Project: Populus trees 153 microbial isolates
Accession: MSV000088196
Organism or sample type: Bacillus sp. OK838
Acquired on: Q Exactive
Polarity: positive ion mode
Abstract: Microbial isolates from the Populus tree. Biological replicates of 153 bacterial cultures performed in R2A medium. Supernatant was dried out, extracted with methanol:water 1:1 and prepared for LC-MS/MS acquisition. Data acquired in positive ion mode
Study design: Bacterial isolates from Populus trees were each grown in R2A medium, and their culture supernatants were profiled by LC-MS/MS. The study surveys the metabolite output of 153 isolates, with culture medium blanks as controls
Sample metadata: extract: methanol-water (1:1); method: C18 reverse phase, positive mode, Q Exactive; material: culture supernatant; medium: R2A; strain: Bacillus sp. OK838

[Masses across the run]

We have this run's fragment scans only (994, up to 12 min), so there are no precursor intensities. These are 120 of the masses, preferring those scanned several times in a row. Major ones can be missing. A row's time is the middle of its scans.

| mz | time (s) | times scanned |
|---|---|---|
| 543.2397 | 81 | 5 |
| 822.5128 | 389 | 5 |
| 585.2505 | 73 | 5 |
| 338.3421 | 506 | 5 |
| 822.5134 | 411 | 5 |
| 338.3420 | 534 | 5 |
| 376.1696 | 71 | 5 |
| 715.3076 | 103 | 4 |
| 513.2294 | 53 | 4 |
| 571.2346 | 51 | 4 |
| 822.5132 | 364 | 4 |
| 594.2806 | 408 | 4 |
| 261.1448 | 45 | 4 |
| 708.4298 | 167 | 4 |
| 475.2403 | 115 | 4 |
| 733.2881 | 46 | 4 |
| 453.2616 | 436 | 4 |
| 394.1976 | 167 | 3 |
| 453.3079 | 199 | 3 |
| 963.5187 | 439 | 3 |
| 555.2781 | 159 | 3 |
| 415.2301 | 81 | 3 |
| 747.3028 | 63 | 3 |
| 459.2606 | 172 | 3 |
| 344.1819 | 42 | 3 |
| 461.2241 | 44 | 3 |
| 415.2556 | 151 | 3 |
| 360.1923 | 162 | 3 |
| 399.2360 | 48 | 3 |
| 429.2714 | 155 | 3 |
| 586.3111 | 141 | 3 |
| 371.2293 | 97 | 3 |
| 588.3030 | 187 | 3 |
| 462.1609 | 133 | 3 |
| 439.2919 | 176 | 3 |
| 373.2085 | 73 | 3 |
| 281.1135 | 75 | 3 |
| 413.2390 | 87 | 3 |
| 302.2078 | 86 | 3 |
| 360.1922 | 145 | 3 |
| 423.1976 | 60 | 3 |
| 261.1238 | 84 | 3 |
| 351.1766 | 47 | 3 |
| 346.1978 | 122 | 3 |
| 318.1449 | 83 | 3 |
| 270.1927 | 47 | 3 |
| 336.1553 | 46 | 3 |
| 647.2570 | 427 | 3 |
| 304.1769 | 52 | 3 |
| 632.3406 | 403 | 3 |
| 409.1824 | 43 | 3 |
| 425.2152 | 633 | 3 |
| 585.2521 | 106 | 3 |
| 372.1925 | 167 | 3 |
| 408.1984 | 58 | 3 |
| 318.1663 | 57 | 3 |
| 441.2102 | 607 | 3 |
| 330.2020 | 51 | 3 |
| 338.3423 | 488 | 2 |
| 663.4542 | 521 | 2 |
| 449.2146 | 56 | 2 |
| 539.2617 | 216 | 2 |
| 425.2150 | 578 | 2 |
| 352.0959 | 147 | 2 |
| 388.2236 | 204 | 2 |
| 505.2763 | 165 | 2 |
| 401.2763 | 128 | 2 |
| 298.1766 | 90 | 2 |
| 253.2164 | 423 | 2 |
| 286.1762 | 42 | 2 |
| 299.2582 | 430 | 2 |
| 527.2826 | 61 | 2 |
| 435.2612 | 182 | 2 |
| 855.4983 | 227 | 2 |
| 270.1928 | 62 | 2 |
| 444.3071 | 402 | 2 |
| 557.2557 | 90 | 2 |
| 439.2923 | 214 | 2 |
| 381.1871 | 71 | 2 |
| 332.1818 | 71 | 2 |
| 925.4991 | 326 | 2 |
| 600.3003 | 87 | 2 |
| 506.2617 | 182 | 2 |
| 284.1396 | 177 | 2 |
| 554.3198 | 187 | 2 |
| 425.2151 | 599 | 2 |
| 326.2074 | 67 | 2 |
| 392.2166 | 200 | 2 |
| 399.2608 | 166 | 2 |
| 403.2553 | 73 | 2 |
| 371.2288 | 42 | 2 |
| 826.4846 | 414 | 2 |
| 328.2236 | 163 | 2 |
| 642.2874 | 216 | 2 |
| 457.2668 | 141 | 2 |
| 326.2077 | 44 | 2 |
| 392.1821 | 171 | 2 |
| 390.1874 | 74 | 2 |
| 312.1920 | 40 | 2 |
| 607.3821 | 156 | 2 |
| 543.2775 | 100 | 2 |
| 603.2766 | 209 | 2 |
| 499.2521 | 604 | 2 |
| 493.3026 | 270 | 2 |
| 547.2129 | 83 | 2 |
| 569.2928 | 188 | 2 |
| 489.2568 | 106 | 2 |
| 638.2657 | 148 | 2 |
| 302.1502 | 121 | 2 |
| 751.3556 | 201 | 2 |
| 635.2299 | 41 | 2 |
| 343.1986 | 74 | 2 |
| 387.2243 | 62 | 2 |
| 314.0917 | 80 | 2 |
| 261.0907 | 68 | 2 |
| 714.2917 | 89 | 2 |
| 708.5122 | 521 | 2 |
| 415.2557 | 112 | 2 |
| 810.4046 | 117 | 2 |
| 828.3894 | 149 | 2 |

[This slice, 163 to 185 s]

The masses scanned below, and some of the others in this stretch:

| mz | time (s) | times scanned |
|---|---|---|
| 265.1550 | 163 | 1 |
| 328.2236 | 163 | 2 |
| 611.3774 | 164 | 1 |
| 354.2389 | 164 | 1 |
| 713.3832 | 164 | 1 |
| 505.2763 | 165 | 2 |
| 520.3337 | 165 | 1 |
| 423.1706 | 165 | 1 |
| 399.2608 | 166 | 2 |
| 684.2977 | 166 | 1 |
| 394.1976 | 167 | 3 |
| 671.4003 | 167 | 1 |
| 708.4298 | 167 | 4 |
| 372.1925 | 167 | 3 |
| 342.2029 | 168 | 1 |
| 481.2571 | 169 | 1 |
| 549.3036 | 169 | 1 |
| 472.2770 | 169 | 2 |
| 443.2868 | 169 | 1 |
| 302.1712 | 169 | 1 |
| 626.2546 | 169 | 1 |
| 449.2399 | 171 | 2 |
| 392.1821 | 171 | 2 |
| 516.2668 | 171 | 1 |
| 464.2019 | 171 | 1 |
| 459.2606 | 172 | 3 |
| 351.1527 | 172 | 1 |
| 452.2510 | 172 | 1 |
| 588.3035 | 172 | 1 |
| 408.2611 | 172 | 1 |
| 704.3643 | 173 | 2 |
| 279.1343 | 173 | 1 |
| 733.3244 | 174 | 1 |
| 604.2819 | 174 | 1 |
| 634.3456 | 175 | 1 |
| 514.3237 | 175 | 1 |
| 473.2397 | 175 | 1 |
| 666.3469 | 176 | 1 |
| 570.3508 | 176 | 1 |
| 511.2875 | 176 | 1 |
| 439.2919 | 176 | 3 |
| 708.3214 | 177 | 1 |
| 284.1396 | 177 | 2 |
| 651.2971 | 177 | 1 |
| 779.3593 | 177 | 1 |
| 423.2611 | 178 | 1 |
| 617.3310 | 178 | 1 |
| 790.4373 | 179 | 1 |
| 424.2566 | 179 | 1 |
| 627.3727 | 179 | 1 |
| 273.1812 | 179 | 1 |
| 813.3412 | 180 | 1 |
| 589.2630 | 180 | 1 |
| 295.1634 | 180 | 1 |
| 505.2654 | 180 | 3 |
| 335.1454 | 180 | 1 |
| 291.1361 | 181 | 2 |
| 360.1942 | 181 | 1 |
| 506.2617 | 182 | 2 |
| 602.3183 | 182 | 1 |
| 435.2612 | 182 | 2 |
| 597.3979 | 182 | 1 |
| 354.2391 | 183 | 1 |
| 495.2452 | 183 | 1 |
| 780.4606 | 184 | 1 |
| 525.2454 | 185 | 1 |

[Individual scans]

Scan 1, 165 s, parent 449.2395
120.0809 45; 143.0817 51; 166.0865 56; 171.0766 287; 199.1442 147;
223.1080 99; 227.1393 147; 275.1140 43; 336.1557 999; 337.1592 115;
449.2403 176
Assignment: Ion C22H33N4O6+, likely [M+H]+ of C22H32N4O6; structure open. Estimated probability 0.99. Class: Carboxylic acids and derivatives.
Assigned peaks: 449.2403 precursor; 336.1557 C16H22N3O5+ (loss of C6H11NO); 275.1140 C13H15N4O3+ (loss of C9H18O3); 227.1393 C11H19N2O3+; 223.1080 C11H15N2O3+; 199.1442 C10H19N2O2+; 171.0766 C7H11N2O3+; 166.0865 C9H12NO2+; 143.0817 C6H11N2O2+

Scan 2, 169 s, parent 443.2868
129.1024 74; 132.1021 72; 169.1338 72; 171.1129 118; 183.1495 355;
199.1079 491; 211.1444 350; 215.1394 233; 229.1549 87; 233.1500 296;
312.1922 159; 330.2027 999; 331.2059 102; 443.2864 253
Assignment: Ion C21H39N4O6+, likely [M+H]+ of C21H38N4O6; structure open. Estimated probability 1.00. Class: Polypeptides.
Assigned peaks: 443.2864 precursor; 330.2027 C15H28N3O5+ (loss of C6H11NO); 312.1922 C15H26N3O4+ (loss of C6H13NO2); 233.1500 C10H21N2O4+; 229.1549 C11H21N2O3+; 215.1394 C10H19N2O3+; 211.1444 C11H19N2O2+; 199.1079 C9H15N2O3+; 183.1495 C10H19N2O+; 171.1129 C8H15N2O2+; 169.1338 C9H17N2O+; 132.1021 C6H14NO2+

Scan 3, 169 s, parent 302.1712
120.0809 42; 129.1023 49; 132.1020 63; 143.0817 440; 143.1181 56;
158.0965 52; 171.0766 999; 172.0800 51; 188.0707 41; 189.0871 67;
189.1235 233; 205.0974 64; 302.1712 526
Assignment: Ion formula C13H24N3O5+; adduct and structure open. Estimated probability 1.00. Class: Carboxylic acids and derivatives.
Assigned peaks: 302.1712 precursor; 205.0974 C11H13N2O2+; 189.1235 C8H17N2O3+ (loss of C5H7NO2); 189.0871 C7H13N2O4+ (loss of C6H11NO); 188.0707 C11H10NO2+; 171.0766 C7H11N2O3+ (loss of C6H13NO2); 158.0965 C11H12N+; 143.1181 C7H15N2O+ (loss of C6H9NO4); 143.0817 C6H11N2O2+ (loss of C7H13NO3); 132.1020 C6H14NO2+ (loss of C7H10N2O3)

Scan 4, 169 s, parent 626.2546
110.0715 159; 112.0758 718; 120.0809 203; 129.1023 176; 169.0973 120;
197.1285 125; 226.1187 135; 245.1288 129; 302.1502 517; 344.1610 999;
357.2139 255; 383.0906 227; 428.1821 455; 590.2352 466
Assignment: Precursor loses 2 H2O to 590.2352, C12H20O10 to 302.1502. Fragments with one fitting formula: 169.0973 C8H13N2O2+, 112.0758 C6H10NO+, 110.0715 C5H8N3+. Commonly read as 110.0715 (histidine immonium), though other structures fit.

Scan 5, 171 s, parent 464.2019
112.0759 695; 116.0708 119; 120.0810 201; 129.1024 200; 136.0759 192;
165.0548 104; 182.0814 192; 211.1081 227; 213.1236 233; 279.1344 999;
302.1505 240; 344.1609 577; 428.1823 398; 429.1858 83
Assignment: Ion C22H30N3O8+, likely [M+H]+ of C22H29N3O8; structure open. Estimated probability 0.92.
Assigned peaks: 428.1823 C22H26N3O6+ (loss of 2 H2O); 344.1609 C18H22N3O4+ (loss of C4H8O4); 302.1505 C16H20N3O3+ (loss of C6H10O5); 279.1344 C14H19N2O4+ (loss of C8H11NO4); 213.1236 C10H17N2O3+; 211.1081 C10H15N2O3+; 182.0814 C9H12NO3+; 165.0548 C9H9O3+; 136.0759 C8H10NO+; 116.0708 C5H10NO2+; 112.0759 C6H10NO+

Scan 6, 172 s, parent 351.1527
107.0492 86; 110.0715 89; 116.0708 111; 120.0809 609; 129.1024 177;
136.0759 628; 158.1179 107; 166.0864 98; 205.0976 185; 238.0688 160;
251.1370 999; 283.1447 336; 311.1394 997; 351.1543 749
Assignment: Ion C15H24N2NaO6+, likely [M+Na]+ of C15H24N2O6; structure open. Estimated probability 0.92. Class: Carboxylic acids and derivatives. Another ion of the same compound would help confirm this.
Assigned peaks: 351.1543 precursor; 251.1370 C11H20N2NaO3+ (loss of C4H4O3); 238.0688 C9H13NNaO5+ (loss of C6H11NO); 205.0976 C11H13N2O2+; 166.0864 C9H12NO2+ (loss of C6H12NNaO4); 158.1179 C8H16NO2+ (loss of C7H8NNaO4); 136.0759 C8H10NO+; 116.0708 C5H10NO2+; 107.0492 C7H7O+

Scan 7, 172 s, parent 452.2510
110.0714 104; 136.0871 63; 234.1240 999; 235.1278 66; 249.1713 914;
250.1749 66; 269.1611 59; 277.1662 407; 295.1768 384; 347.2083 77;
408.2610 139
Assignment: Tentative composition C21H34N5O6+. Estimated probability 0.60.
Assigned peaks: 408.2610 C20H34N5O4+ (loss of CO2); 347.2083 C18H27N4O3+ (loss of C3H7NO3); 295.1768 C14H23N4O3+ (loss of C7H11NO3); 277.1662 C14H21N4O2+ (loss of C7H13NO4); 269.1611 C12H21N4O3+ (loss of C9H13NO3); 249.1713 C13H21N4O+; 234.1240 C12H16N3O2+; 136.0871 C7H10N3+; 110.0714 C5H8N3+

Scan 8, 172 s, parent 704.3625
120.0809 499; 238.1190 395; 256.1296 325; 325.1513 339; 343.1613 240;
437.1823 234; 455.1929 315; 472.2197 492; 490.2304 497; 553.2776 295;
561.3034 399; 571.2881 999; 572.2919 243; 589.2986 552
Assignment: No annotation.

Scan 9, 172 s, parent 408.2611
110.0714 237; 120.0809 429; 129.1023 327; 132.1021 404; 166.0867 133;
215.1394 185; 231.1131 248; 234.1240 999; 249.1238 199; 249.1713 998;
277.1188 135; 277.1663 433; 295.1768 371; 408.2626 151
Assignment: Ion C20H34N5O4+, likely [M+H]+ of C20H33N5O4; structure open. Estimated probability 0.82.
Assigned peaks: 408.2626 precursor; 295.1768 C14H23N4O3+ (loss of C6H11NO); 277.1663 C14H21N4O2+ (loss of C6H13NO2); 277.1188 C14H17N2O4+ (loss of C6H17N3); 249.1713 C13H21N4O+ (loss of C7H13NO3); 249.1238 C13H17N2O3+ (loss of C7H17N3O); 234.1240 C12H16N3O2+ (loss of C8H18N2O2); 231.1131 C13H15N2O2+ (loss of C7H19N3O2); 215.1394 C10H19N2O3+ (loss of C10H15N3O); 166.0867 C9H12NO2+; 132.1021 C6H14NO2+; 110.0714 C5H8N3+

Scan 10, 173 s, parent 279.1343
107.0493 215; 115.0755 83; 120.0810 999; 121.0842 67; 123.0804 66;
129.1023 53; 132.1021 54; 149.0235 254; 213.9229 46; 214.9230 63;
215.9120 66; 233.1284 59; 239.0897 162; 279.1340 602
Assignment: Tentative composition C14H19N2O4+. Estimated probability 0.52. Class: Carboxylic acids and derivatives.
Assigned peaks: 279.1340 precursor; 233.1284 C13H17N2O2+ (loss of CH2O2); 149.0235 C8H5O3+ (loss of C6H14N2O); 132.1021 C6H14NO2+ (loss of C8H5NO2); 123.0804 C8H11O+ (loss of C6H8N2O3); 115.0755 C6H11O2+ (loss of C8H8N2O2); 107.0493 C7H7O+ (loss of C7H12N2O3)

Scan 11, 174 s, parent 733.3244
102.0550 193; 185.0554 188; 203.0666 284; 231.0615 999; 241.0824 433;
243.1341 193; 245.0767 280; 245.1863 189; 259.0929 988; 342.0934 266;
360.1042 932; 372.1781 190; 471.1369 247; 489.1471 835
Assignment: Ion C30H49N6O15+, likely [M+H]+ of C30H48N6O15; structure open. Estimated probability 0.97. Class: Polypeptides.
Assigned peaks: 489.1471 C18H25N4O12+; 360.1042 C13H18N3O9+; 342.0934 C13H16N3O8+; 259.0929 C10H15N2O6+; 245.1863 C12H25N2O3+; 245.0767 C9H13N2O6+; 243.1341 C11H19N2O4+; 241.0824 C10H13N2O5+; 231.0615 C8H11N2O6+; 203.0666 C7H11N2O5+; 185.0554 C7H9N2O4+; 102.0550 C4H8NO2+

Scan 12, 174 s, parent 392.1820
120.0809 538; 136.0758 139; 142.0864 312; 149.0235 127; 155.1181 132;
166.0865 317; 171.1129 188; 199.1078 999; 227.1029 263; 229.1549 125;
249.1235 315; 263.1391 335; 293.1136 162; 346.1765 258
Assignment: Ion C19H26N3O6+, likely [M+H]+ of C19H25N3O6; structure open. Estimated probability 0.99.
Assigned peaks: 346.1765 C18H24N3O4+ (loss of CH2O2); 293.1136 C14H17N2O5+ (loss of C5H9NO); 263.1391 C14H19N2O3+ (loss of C5H7NO3); 249.1235 C13H17N2O3+ (loss of C6H9NO3); 229.1549 C11H21N2O3+ (loss of C8H5NO3); 227.1029 C10H15N2O4+ (loss of C9H11NO2); 199.1078 C9H15N2O3+ (loss of C10H11NO3); 171.1129 C8H15N2O2+; 166.0865 C9H12NO2+; 155.1181 C8H15N2O+; 149.0235 C8H5O3+; 142.0864 C7H12NO2+; 136.0758 C8H10NO+

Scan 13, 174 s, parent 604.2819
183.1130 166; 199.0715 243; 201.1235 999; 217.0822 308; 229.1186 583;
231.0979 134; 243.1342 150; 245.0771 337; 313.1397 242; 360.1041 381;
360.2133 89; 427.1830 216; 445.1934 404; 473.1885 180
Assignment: Ion C25H42N5O12+, likely [M+H]+ of C25H41N5O12; structure open. Estimated probability 0.99. Class: Polypeptides.
Assigned peaks: 473.1885 C19H29N4O10+ (loss of C6H13NO2); 445.1934 C18H29N4O9+ (loss of C7H13NO3); 360.2133 C16H30N3O6+; 360.1041 C13H18N3O9+; 313.1397 C14H21N2O6+; 245.0771 C9H13N2O6+; 243.1342 C11H19N2O4+; 231.0979 C9H15N2O5+; 229.1186 C10H17N2O4+; 217.0822 C8H13N2O5+; 201.1235 C9H17N2O3+; 199.0715 C8H11N2O4+; 183.1130 C9H15N2O2+

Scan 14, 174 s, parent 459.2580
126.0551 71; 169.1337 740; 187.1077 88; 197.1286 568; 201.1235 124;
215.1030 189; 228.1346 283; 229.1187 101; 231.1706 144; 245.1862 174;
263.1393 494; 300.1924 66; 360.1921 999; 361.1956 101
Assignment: Ion C24H35N4O5+, likely [M+H]+ of C24H34N4O5; structure open. Estimated probability 0.92. Class: Polypeptides.
Assigned peaks: 360.1921 C19H26N3O4+ (loss of C5H9NO); 300.1924 C14H26N3O4+ (loss of C10H9NO); 263.1393 C14H19N2O3+ (loss of C10H16N2O2); 245.1862 C12H25N2O3+; 231.1706 C11H23N2O3+; 229.1187 C10H17N2O4+; 228.1346 C10H18N3O3+; 215.1030 C9H15N2O4+; 201.1235 C9H17N2O3+; 197.1286 C10H17N2O2+; 187.1077 C8H15N2O3+; 169.1337 C9H17N2O+; 126.0551 C6H8NO2+
Candidates for C24H34N4O5 [M+H]+, with the chance of each: CC(C)C(N)C(=O)N1CCCC1C(=O)N1CCCC1C(=O)NC(Cc1ccccc1)C(=O)O (in silico) (0.23); none of these (0.77)

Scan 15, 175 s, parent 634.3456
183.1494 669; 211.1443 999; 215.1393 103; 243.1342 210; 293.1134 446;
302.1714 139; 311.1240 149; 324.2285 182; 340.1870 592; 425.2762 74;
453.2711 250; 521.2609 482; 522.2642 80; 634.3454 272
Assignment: Ion C31H48N5O9+, likely [M+H]+ of C31H47N5O9; structure open. Estimated probability 0.95. Class: Polypeptides.
Assigned peaks: 634.3454 precursor; 521.2609 C25H37N4O8+ (loss of C6H11NO); 453.2711 C22H37N4O6+ (loss of C9H11NO3); 340.1870 C16H26N3O5+; 324.2285 C17H30N3O3+; 311.1240 C14H19N2O6+; 302.1714 C13H24N3O5+; 293.1134 C14H17N2O5+; 243.1342 C11H19N2O4+; 215.1393 C10H19N2O3+; 211.1443 C11H19N2O2+; 183.1494 C10H19N2O+

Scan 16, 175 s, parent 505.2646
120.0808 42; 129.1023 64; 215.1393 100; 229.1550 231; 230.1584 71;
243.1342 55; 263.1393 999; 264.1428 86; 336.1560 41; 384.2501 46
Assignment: Ion C25H37N4O7+, likely [M+H]+ of C25H36N4O7; structure open. This scan alone may not settle the call. Estimated probability 0.78.
Assigned peaks: 384.2501 C19H34N3O5+ (loss of C6H3NO2); 336.1560 C16H22N3O5+ (loss of C9H15NO2); 263.1393 C14H19N2O3+; 243.1342 C11H19N2O4+; 229.1550 C11H21N2O3+; 215.1393 C10H19N2O3+

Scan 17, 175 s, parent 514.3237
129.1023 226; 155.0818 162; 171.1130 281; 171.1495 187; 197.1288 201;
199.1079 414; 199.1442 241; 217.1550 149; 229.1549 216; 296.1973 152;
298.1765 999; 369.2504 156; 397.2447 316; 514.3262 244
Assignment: Ion C24H44N5O7+, likely [M+H]+ of C24H43N5O7; structure open. Estimated probability 0.94. Class: Polypeptides.
Assigned peaks: 514.3262 precursor; 397.2447 C19H33N4O5+ (loss of C5H11NO2); 369.2504 C18H33N4O4+ (loss of C6H11NO3); 298.1765 C14H24N3O4+; 296.1973 C15H26N3O3+; 229.1549 C11H21N2O3+; 217.1550 C10H21N2O3+; 199.1442 C10H19N2O2+; 199.1079 C9H15N2O3+; 197.1288 C10H17N2O2+; 171.1495 C9H19N2O+; 171.1130 C8H15N2O2+; 155.0818 C7H11N2O2+
Candidates for C24H43N5O7 [M+H]+, with the chance of each: CC(C)C(NC(=O)C(NC(=O)C(NC(=O)C1CCCN1C(=O)C(N)C(C)O)C(C)C)C(C)C)C(=O)O (in silico) (0.11); none of these (0.89)

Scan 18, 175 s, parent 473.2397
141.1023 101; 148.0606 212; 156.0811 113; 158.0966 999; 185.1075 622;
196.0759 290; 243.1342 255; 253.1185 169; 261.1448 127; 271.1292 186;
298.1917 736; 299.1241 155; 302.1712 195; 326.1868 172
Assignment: Ion C24H33N4O6+, likely [M+H]+ of C24H32N4O6; structure open. Estimated probability 0.97.
Assigned peaks: 326.1868 C19H24N3O2+ (loss of C5H9NO4); 302.1712 C13H24N3O5+ (loss of C11H9NO); 299.1241 C13H19N2O6+ (loss of C11H14N2); 298.1917 C18H24N3O+ (loss of C6H9NO5); 271.1292 C12H19N2O5+; 261.1448 C11H21N2O5+; 253.1185 C12H17N2O4+; 243.1342 C11H19N2O4+; 196.0759 C13H10NO+; 185.1075 C12H13N2+; 158.0966 C11H12N+; 156.0811 C11H10N+; 148.0606 C5H10NO4+; 141.1023 C7H13N2O+

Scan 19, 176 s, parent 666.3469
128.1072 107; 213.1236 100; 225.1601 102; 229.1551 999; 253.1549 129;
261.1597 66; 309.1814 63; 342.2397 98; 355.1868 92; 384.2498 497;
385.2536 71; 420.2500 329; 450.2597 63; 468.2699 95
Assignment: Fragments with one fitting formula: 128.1072 C7H14NO+.

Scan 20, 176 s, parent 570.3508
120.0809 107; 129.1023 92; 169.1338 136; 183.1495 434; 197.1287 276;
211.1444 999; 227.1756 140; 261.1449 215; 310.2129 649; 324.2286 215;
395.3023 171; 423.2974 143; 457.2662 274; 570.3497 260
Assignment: Ion C27H48N5O8+, likely [M+H]+ of C27H47N5O8; structure open. Estimated probability 0.99. Class: Polypeptides.
Assigned peaks: 570.3497 precursor; 457.2662 C21H37N4O7+ (loss of C6H11NO); 324.2286 C17H30N3O3+; 310.2129 C16H28N3O3+; 261.1449 C11H21N2O5+; 227.1756 C12H23N2O2+; 211.1444 C11H19N2O2+; 197.1287 C10H17N2O2+; 183.1495 C10H19N2O+; 169.1338 C9H17N2O+

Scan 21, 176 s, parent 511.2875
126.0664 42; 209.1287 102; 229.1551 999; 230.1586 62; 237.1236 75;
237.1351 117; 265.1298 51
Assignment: Not annotated.

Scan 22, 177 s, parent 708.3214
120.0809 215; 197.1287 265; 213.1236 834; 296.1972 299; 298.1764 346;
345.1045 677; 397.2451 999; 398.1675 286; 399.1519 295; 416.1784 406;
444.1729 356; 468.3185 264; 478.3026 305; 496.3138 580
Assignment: Unknown.

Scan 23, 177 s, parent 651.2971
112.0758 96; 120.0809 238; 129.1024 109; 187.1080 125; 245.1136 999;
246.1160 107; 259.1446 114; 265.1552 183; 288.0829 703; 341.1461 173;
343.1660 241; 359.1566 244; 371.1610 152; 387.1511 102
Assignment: Ion C29H43N6O11+, likely [M+H]+ of C29H42N6O11; structure open. This scan alone may not settle the call. Estimated probability 0.83.
Assigned peaks: 387.1511 C15H23N4O8+; 371.1610 C20H23N2O5+; 341.1461 C14H21N4O6+; 288.0829 C10H14N3O7+; 265.1552 C14H21N2O3+; 259.1446 C15H19N2O2+; 245.1136 C10H17N2O5+; 187.1080 C8H15N2O3+; 112.0758 C6H10NO+

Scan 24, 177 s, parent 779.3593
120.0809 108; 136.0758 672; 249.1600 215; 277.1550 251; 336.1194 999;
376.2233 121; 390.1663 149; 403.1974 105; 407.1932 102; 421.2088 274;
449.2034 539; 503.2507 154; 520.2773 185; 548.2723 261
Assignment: Fragments with one fitting formula: 136.0758 C8H10NO+. Commonly read as 136.0758 (tyrosine immonium), though other structures fit.

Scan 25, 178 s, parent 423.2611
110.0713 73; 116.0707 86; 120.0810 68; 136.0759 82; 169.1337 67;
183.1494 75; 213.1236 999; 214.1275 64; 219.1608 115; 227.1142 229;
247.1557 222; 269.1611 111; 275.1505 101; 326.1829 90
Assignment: Tentative composition C21H35N4O5+. Estimated probability 0.54.
Assigned peaks: 275.1505 C14H19N4O2+ (loss of C7H16O3); 269.1611 C12H21N4O3+ (loss of C9H14O2); 247.1557 C13H19N4O+ (loss of C8H16O4); 227.1142 C9H15N4O3+ (loss of C12H20O2); 219.1608 C12H19N4+; 213.1236 C10H17N2O3+; 183.1494 C10H19N2O+; 169.1337 C9H17N2O+; 136.0759 C8H10NO+; 116.0707 C5H10NO2+; 110.0713 C5H8N3+
Candidates for C21H34N4O5 [M+H]+, with the chance of each: CCC(C)C(NC(=O)C1CCCN1)C(=O)N1CCCC1C(=O)N1CCCC1C(=O)O (in silico) (0.05); CC(C)CC(NC(=O)C1CCCN1)C(=O)N1CCCC1C(=O)N1CCCC1C(=O)O (in silico) (0.03); CCC(C)C(N)C(=O)N1CCCC1C(=O)N1CCCC1C(=O)N1CCCC1C(=O)O (in silico) (0.03); none of these (0.89)

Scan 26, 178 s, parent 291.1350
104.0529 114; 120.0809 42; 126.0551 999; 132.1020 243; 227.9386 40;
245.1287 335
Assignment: Ion C15H19N2O4+, likely [M+H]+ of C15H18N2O4; structure open. Estimated probability 0.78.
Assigned peaks: 245.1287 C14H17N2O2+ (loss of CH2O2); 132.1020 C6H14NO2+ (loss of C9H5NO2); 126.0551 C6H8NO2+ (loss of C9H11NO2)

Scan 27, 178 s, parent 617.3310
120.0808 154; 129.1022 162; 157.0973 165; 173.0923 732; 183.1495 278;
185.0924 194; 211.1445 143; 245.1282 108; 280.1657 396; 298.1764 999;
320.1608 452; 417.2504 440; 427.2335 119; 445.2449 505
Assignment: Ion formula C30H45N6O8+; adduct and structure open. Estimated probability 0.98. Class: Polypeptides.
Assigned peaks: 445.2449 C23H33N4O5+ (loss of C7H12N2O3); 320.1608 C16H22N3O4+; 298.1764 C14H24N3O4+; 280.1657 C14H22N3O3+; 245.1282 C14H17N2O2+; 211.1445 C11H19N2O2+; 185.0924 C8H13N2O3+; 183.1495 C10H19N2O+; 173.0923 C7H13N2O3+; 157.0973 C7H13N2O2+

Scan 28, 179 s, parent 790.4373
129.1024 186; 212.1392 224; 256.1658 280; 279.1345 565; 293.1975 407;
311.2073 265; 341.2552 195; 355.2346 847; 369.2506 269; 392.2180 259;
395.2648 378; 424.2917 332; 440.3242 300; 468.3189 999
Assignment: Unassigned.

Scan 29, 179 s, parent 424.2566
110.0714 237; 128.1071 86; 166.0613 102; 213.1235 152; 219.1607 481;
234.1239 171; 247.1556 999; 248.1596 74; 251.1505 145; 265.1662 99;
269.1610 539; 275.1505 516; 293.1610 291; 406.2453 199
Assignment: Ion C20H34N5O5+, likely [M+H]+ of C20H33N5O5; structure open. Estimated probability 0.95. Class: Polypeptides.
Assigned peaks: 406.2453 C20H32N5O4+ (loss of H2O); 293.1610 C14H21N4O3+ (loss of C6H13NO2); 275.1505 C14H19N4O2+ (loss of C6H15NO3); 269.1610 C12H21N4O3+ (loss of C8H13NO2); 265.1662 C13H21N4O2+ (loss of C7H13NO3); 251.1505 C12H19N4O2+ (loss of C8H15NO3); 247.1556 C13H19N4O+ (loss of C7H15NO4); 234.1239 C12H16N3O2+ (loss of C8H18N2O3); 219.1607 C12H19N4+; 213.1235 C10H17N2O3+; 166.0613 C7H8N3O2+; 128.1071 C7H14NO+; 110.0714 C5H8N3+

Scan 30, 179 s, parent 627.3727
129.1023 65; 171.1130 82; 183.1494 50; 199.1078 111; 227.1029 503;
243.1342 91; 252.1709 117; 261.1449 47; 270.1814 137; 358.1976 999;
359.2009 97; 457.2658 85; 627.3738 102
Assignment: Ion C29H51N6O9+, likely [M+H]+ of C29H50N6O9; structure open. Estimated probability 0.88.
Assigned peaks: 627.3738 precursor; 457.2658 C21H37N4O7+ (loss of C8H14N2O2); 358.1976 C16H28N3O6+; 270.1814 C13H24N3O3+; 261.1449 C11H21N2O5+; 252.1709 C13H22N3O2+; 243.1342 C11H19N2O4+; 227.1029 C10H15N2O4+; 199.1078 C9H15N2O3+; 183.1494 C10H19N2O+; 171.1130 C8H15N2O2+

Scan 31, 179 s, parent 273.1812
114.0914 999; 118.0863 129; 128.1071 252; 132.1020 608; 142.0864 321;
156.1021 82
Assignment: Ion C13H25N2O4+, likely [M+H]+ of C13H24N2O4; structure open. Estimated probability 1.00. Class: Carboxylic acids and derivatives.
Assigned peaks: 156.1021 C8H14NO2+ (loss of C5H11NO2); 142.0864 C7H12NO2+ (loss of C6H13NO2); 132.1020 C6H14NO2+ (loss of C7H11NO2); 128.1071 C7H14NO+ (loss of C6H11NO3); 118.0863 C5H12NO2+ (loss of C8H13NO2); 114.0914 C6H12NO+ (loss of C7H13NO3)

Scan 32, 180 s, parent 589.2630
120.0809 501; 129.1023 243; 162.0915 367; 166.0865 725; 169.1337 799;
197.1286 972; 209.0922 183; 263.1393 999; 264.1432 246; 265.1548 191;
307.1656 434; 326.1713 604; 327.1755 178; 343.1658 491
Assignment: Fragments with one fitting formula: 169.1337 C9H17N2O+.

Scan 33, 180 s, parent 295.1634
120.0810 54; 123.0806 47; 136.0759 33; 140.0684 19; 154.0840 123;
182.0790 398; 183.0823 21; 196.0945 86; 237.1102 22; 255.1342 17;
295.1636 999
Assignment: Comes out with scan 31, and together they fit one molecule, C13H24N2O4, as [M+H]+ there and [M+Na]+ here. That would make the ion C13H24N2NaO4+.
Assigned peaks: 295.1636 precursor; 237.1102 C11H18NaO4+ (loss of C2H6N2); 196.0945 C8H15NNaO3+ (loss of C5H9NO); 182.0790 C7H13NNaO3+ (loss of C6H11NO); 154.0840 C6H13NNaO2+ (loss of C7H11NO2); 140.0684 C5H11NNaO2+ (loss of C8H13NO2); 136.0759 C8H10NO+; 123.0806 C8H11O+ (loss of C5H13N2NaO3)

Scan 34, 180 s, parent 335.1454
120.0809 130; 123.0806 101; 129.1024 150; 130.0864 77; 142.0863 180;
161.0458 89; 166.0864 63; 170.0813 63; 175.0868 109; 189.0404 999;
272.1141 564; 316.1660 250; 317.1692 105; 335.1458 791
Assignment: [M+H]+ of C14H26N2O3S2; best candidate, uncertain: Lipoyllysine, NC(CCCCNC(=O)CCCCC1CCSS1)C(=O)O. Estimated probability 0.69.
Assigned peaks: 335.1458 precursor; 272.1141 C13H22NOS2+ (loss of CH5NO2); 189.0404 C8H13OS2+ (loss of C6H14N2O2); 175.0868 C10H11N2O+; 170.0813 C8H12NO3+ (loss of C6H15NS2); 166.0864 C9H12NO2+; 161.0458 C7H13S2+ (loss of C7H14N2O3); 142.0863 C7H12NO2+ (loss of C7H15NOS2); 130.0864 C6H12NO2+; 123.0806 C8H11O+
Candidates for C14H26N2O3S2 [M+H]+, with the chance of each: Lipoyllysine, NC(CCCCNC(=O)CCCCC1CCSS1)C(=O)O (0.69); none of these (0.31)

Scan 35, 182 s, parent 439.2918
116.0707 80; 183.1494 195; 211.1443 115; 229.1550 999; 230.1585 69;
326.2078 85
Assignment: Ion C22H39N4O5+, likely [M+H]+ of C22H38N4O5; structure open. Estimated probability 0.96. Class: Polypeptides.
Assigned peaks: 326.2078 C16H28N3O4+ (loss of C6H11NO); 229.1550 C11H21N2O3+; 211.1443 C11H19N2O2+; 183.1494 C10H19N2O+; 116.0707 C5H10NO2+
Candidates for C22H38N4O5 [M+H]+, with the chance of each: CC(C)CC(N)C(=O)N1CCCC1C(=O)N1CCCC1C(=O)NC(CC(C)C)C(=O)O (0.13); CCC(C)C(N)C(=O)N1CCCC1C(=O)N1CCCC1C(=O)NC(CC(C)C)C(=O)O (in silico) (0.06); CCC(C)C(N)C(=O)N1CCCC1C(=O)N1CCCC1C(=O)NC(C(=O)O)C(C)CC (in silico) (0.05); CCC(C)C(NC(=O)C1CCCN1C(=O)C1CCCN1C(=O)C(N)CC(C)C)C(=O)O (in silico) (0.04); none of these (0.72)

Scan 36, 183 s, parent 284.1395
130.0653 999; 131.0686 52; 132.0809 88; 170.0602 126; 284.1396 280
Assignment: [M+H]+ of cyclo(L-Trp-L-Pro) (C16H17N3O2); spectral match. O=C1NC(Cc2c[nH]c3ccccc23)C(=O)N2CCCC12. Belongs to Carboxylic acids and derivatives.
Assigned peaks: 284.1396 precursor; 170.0602 C11H8NO+ (loss of C5H10N2O); 132.0809 C9H10N+ (*Cc1c[nH]c2ccccc12); 130.0653 C9H8N+ indolylmethyl (quinolinium)

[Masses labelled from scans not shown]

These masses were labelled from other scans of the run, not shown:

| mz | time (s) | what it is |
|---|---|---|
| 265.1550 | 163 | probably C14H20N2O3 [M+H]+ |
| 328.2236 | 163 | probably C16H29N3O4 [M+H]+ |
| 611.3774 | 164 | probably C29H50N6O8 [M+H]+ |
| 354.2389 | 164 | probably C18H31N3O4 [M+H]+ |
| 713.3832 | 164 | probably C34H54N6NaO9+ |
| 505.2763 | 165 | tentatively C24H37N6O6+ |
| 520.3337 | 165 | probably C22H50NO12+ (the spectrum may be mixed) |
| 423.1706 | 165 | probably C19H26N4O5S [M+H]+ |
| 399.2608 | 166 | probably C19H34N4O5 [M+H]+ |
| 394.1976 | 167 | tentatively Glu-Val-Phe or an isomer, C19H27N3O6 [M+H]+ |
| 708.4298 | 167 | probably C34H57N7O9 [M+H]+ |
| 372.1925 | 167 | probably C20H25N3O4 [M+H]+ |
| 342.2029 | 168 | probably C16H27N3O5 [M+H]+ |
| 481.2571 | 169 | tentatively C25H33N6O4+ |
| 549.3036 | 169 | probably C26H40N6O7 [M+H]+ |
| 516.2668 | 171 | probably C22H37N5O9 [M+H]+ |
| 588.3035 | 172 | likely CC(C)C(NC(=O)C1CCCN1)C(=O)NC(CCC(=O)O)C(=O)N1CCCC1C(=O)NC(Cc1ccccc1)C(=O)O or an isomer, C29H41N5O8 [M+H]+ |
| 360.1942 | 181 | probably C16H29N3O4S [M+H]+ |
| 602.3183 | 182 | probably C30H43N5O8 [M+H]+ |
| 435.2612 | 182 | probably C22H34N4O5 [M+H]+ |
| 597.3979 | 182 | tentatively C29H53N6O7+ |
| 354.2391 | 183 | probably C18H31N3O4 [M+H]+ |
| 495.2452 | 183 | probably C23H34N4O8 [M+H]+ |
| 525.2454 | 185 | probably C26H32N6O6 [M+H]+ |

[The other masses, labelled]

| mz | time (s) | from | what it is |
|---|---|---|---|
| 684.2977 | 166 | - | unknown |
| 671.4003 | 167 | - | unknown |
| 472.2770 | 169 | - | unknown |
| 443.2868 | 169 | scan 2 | probably C21H38N4O6 [M+H]+ |
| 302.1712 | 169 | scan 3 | C13H24N3O5+ |
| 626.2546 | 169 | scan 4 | unknown |
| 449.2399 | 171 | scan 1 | probably C22H32N4O6 [M+H]+ |
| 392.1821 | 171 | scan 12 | probably C19H25N3O6 [M+H]+ |
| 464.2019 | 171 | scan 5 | probably C22H29N3O8 [M+H]+ |
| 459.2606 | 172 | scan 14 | probably C24H34N4O5 [M+H]+ |
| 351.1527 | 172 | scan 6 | probably C15H24N2O6 [M+Na]+ |
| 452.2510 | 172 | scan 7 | tentatively C21H34N5O6+ |
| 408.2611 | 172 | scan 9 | probably C20H33N5O4 [M+H]+ |
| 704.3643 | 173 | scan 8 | unknown |
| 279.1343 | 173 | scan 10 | tentatively C14H19N2O4+ |
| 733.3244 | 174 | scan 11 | probably C30H48N6O15 [M+H]+ |
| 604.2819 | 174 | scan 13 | probably C25H41N5O12 [M+H]+ |
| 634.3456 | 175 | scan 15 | probably C31H47N5O9 [M+H]+ |
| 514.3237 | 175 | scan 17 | probably C24H43N5O7 [M+H]+ |
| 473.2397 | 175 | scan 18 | probably C24H32N4O6 [M+H]+ |
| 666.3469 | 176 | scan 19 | unknown |
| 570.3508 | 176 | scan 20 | probably C27H47N5O8 [M+H]+ |
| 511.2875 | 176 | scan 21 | unknown |
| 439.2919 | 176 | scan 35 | probably C22H38N4O5 [M+H]+ |
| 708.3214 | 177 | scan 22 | unknown |
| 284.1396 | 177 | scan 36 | putatively cyclo(L-Trp-L-Pro), C16H17N3O2 [M+H]+ |
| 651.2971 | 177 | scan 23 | probably C29H42N6O11 [M+H]+ |
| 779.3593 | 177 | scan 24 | unknown |
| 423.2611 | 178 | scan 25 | tentatively C21H35N4O5+ |
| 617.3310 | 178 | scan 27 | C30H45N6O8+ |
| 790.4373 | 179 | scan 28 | unknown |
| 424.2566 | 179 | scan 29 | probably C20H33N5O5 [M+H]+ |
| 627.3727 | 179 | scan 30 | probably C29H50N6O9 [M+H]+ |
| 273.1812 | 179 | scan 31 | probably C13H24N2O4 [M+H]+ |
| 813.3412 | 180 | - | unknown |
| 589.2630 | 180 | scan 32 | unknown |
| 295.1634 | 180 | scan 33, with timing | probably [M+Na]+ of the molecule that gives 273.1812 (C13H24N2O4) |
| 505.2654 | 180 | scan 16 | probably C25H36N4O7 [M+H]+ |
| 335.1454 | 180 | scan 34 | tentatively Lipoyllysine, C14H26N2O3S2 [M+H]+ |
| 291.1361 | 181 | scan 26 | probably C15H18N2O4 [M+H]+ |
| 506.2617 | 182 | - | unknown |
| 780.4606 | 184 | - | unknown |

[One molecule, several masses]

- At 179 s, 2 masses probably come from one molecule, C13H24N2O4: 273.1812 [M+H]+ and 295.1634 [M+Na]+.